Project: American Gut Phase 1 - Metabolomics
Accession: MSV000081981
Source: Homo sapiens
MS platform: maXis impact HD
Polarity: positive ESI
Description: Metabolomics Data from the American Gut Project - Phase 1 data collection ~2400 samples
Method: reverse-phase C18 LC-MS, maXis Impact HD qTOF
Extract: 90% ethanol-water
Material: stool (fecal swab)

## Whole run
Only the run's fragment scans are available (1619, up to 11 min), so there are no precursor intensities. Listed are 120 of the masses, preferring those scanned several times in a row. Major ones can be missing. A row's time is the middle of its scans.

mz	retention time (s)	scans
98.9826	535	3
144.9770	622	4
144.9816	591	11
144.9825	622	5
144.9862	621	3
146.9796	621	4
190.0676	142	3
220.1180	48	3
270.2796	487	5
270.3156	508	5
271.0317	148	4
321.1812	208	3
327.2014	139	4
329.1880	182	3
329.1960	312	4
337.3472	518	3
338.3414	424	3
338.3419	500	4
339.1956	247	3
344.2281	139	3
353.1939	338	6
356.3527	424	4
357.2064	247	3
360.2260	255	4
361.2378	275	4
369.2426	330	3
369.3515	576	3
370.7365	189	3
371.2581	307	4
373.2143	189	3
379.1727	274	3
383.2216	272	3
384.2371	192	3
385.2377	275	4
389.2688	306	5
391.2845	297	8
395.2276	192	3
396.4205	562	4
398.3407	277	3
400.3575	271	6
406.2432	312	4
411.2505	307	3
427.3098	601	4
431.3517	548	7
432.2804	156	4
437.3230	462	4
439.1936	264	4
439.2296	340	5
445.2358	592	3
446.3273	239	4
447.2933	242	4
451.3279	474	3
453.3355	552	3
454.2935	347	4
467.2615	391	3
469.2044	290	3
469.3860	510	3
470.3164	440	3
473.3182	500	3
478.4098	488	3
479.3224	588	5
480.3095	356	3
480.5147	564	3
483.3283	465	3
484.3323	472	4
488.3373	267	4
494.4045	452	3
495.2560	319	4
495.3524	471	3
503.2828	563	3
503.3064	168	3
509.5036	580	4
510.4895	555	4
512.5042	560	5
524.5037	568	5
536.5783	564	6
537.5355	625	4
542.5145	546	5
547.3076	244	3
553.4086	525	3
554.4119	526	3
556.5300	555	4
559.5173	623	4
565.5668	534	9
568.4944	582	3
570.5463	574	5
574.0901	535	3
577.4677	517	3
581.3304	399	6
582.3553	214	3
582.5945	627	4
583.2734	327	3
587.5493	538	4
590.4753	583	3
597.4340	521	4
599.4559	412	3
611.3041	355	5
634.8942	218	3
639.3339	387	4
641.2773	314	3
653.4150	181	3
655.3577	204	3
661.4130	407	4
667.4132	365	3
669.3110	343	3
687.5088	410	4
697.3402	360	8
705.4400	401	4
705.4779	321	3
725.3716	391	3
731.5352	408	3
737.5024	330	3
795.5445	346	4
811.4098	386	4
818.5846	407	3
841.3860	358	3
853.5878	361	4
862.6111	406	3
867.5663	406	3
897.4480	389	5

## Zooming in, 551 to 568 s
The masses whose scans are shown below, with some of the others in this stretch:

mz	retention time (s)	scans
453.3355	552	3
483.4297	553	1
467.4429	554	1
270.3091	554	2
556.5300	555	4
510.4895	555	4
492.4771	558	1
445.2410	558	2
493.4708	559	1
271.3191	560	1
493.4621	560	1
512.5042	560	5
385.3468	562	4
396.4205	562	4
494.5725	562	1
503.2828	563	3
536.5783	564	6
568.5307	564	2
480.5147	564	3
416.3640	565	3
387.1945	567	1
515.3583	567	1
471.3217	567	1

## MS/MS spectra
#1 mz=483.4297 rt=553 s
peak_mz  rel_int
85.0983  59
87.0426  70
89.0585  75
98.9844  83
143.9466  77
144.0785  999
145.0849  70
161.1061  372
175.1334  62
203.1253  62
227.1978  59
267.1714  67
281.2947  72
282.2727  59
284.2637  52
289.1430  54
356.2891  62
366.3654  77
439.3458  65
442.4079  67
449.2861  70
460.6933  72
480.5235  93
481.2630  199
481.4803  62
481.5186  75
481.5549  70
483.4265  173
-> Ion formula C32H55N2O+; adduct and structure open. Much of the strong signal is not assigned to this ion.

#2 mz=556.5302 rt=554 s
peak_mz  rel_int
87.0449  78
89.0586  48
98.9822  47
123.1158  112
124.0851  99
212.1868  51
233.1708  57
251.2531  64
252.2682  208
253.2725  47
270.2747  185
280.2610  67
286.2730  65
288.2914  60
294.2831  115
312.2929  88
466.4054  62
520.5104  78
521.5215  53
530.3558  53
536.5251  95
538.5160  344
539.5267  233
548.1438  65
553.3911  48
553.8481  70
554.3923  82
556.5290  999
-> Probably Cer 34:0;O3, C34H69NO4, as [M+H]+.

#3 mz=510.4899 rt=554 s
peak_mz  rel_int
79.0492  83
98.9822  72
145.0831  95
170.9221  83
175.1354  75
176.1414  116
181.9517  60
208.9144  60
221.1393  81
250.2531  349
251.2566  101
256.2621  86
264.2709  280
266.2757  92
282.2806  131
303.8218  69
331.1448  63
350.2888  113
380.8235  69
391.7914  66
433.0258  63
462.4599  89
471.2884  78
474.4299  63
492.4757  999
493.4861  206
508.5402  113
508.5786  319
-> Likely formula C32H63NO3 ([M+H]+, ion C32H64NO3+). Confidence 0.80. Likely class: Sphingolipids.
Peak assignments: 250.2531 C17H32N+; 256.2621 C16H34NO+; 492.4757 C32H62NO2+

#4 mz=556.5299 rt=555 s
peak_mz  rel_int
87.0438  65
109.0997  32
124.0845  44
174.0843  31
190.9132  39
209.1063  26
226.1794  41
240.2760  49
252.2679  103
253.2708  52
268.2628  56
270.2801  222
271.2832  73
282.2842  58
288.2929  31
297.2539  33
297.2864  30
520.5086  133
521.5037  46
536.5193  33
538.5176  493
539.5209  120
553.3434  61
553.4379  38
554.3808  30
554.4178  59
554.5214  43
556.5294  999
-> Likely formula C34H69NO4 ([M+H]+, ion C34H70NO4+). Confidence 0.88. Likely class: Sphingolipids.
Peak assignments: 87.0438 C4H7O2+; 226.1794 C13H24NO2+; 252.2679 C17H34N+; 268.2628 C17H34NO+; 270.2801 C17H36NO+; 520.5086 C34H66NO2+; 538.5176 C34H68NO3+; 556.5294 C34H70NO4+ precursor

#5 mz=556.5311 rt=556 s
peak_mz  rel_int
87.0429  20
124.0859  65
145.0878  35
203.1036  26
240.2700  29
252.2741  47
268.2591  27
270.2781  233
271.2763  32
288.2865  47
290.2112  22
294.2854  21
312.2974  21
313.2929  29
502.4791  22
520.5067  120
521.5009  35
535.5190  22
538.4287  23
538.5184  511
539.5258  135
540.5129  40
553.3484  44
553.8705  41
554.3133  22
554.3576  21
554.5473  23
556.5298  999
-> Likely formula C34H69NO4 ([M+H]+, ion C34H70NO4+). Confidence 0.87. Likely class: Sphingolipids.
Peak assignments: 270.2781 C17H36NO+; 502.4791 C30H64NO4+; 520.5067 C34H66NO2+; 538.5184 C34H68NO3+; 556.5298 C34H70NO4+ precursor

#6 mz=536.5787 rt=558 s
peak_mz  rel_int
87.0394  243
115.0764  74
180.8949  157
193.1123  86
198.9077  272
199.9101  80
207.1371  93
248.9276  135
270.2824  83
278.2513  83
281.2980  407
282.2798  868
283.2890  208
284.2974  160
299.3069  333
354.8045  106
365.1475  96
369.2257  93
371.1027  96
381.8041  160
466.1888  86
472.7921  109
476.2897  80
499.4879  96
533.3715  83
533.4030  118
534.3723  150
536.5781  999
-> Ion formula probably C36H74NO+. This scan alone may not settle the call.

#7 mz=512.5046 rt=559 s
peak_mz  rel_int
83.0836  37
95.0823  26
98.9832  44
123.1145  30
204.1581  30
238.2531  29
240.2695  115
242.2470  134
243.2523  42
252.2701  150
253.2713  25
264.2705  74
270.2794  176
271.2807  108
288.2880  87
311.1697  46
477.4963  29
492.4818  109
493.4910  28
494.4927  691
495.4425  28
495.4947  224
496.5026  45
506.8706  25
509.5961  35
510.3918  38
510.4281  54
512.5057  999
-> Probably Cer 32:0;O2, C32H65NO3, as [M+H]+. This scan alone may not settle the call. Confidence 0.70.
Peak assignments: 204.1581 C10H22NO3+; 238.2531 C16H32N+; 240.2695 C16H34N+; 242.2470 C15H32NO+; 270.2794 C17H36NO+; 288.2880 C17H38NO2+; 494.4927 C32H64NO2+; 512.5057 C32H66NO3+ precursor

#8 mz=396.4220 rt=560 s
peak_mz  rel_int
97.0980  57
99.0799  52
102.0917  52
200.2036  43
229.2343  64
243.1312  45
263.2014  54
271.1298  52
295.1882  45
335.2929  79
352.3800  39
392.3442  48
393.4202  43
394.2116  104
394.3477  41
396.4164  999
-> Ion formula probably C26H54NO+. This scan alone may not settle the call.

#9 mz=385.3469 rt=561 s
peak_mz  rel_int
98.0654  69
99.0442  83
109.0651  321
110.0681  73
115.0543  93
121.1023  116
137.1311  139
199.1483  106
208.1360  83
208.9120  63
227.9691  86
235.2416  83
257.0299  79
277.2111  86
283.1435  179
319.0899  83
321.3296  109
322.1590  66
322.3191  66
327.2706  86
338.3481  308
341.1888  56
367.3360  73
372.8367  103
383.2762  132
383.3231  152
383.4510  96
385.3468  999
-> Ion formula probably C27H45O+.

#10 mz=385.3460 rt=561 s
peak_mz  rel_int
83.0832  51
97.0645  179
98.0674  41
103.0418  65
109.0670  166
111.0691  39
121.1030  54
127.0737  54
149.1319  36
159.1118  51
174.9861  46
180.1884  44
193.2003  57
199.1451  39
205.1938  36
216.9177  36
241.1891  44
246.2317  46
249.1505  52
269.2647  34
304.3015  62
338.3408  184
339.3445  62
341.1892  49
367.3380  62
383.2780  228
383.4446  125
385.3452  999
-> Ion formula probably C27H45O+.

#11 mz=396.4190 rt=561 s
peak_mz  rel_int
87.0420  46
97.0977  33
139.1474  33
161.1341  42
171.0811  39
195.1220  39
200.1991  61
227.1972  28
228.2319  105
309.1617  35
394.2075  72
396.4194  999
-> Ion formula probably C26H54NO+.

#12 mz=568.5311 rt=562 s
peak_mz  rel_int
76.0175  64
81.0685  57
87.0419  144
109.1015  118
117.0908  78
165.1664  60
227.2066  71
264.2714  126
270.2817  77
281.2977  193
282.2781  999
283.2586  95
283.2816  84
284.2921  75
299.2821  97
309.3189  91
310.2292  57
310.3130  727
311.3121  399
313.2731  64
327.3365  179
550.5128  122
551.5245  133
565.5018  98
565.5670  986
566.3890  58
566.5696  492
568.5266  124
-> Ion formula probably C35H70NO4+.

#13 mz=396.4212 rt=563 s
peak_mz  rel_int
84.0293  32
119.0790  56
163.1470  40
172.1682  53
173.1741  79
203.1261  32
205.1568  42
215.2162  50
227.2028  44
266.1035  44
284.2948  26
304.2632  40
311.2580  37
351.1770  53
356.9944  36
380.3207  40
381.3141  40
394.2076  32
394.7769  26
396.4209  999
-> Ion formula probably C26H54NO+. This scan alone may not settle the call.

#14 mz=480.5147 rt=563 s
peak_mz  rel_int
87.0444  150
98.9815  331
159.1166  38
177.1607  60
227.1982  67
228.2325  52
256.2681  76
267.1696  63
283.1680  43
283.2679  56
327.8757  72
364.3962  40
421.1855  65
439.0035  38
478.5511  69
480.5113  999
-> Ion formula probably C32H66NO+. This scan alone may not settle the call.

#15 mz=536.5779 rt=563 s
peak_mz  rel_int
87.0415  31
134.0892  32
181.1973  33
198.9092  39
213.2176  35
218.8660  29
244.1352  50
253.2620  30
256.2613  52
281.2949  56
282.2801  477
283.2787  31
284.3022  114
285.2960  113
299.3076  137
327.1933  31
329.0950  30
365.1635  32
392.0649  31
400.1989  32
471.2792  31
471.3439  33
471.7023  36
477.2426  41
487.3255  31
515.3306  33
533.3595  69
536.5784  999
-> Ion formula probably C36H74NO+. This scan alone may not settle the call.

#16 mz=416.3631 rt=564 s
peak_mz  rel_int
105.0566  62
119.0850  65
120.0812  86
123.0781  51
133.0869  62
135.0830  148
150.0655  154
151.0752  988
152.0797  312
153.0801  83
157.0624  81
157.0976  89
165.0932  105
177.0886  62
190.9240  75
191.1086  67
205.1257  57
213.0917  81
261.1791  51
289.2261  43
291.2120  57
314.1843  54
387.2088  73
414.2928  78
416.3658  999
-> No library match. No formula scored well. Small ions: 120.0812 C8H10N+, 119.0850 C9H11+.

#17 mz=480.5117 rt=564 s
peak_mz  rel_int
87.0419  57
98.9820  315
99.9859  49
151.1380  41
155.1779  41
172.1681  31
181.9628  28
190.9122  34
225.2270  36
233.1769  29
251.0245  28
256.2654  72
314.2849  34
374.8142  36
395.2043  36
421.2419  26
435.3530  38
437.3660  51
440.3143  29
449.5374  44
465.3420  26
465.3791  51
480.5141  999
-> Ion formula probably C32H66NO+. This scan alone may not settle the call.

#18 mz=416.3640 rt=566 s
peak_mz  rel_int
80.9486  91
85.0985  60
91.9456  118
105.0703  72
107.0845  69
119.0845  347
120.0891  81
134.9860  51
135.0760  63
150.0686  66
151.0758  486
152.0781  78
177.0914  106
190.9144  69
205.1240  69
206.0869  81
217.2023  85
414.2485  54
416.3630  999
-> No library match. No formula scored well. Small ions: 151.0758 C9H11O2+, 119.0845 C9H11+, 107.0845 C8H11+, 105.0703 C8H9+.

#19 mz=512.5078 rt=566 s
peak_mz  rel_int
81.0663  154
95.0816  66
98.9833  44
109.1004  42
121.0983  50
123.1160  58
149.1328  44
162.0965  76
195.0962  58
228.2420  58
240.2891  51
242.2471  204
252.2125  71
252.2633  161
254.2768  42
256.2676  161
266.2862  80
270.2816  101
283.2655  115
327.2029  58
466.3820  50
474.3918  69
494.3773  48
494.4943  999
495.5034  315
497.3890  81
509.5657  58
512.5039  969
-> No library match. No formula scored well. Mass differences fit H2O to 494.4943. Small ions: 123.1160 C9H15+.

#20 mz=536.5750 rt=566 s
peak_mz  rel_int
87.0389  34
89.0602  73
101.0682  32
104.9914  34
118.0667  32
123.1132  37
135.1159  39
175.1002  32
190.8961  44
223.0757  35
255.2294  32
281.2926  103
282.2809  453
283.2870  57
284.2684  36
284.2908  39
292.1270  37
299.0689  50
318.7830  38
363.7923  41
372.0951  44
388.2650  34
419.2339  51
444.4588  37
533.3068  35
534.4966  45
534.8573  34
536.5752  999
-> Ion formula probably C36H74NO+.

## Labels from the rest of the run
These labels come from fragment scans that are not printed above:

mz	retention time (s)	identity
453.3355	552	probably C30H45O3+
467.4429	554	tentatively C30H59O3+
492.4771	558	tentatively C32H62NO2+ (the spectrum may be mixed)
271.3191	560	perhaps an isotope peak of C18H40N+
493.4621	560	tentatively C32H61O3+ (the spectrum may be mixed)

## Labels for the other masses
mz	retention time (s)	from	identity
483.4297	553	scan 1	probably C32H55N2O+ (the spectrum may be mixed)
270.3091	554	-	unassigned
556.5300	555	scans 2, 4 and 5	likely Cer 34:0;O3, C34H69NO4 [M+H]+
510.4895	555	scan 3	probably C32H63NO3 [M+H]+
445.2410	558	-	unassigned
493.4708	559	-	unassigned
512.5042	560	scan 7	likely Cer 32:0;O2, C32H65NO3 [M+H]+
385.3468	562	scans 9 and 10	tentatively C27H45O+
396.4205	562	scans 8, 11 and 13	tentatively C26H54NO+
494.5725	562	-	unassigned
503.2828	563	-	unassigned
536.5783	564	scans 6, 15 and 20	tentatively C36H74NO+
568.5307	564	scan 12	tentatively C35H70NO4+
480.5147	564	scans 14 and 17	tentatively C32H66NO+
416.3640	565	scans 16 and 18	unassigned
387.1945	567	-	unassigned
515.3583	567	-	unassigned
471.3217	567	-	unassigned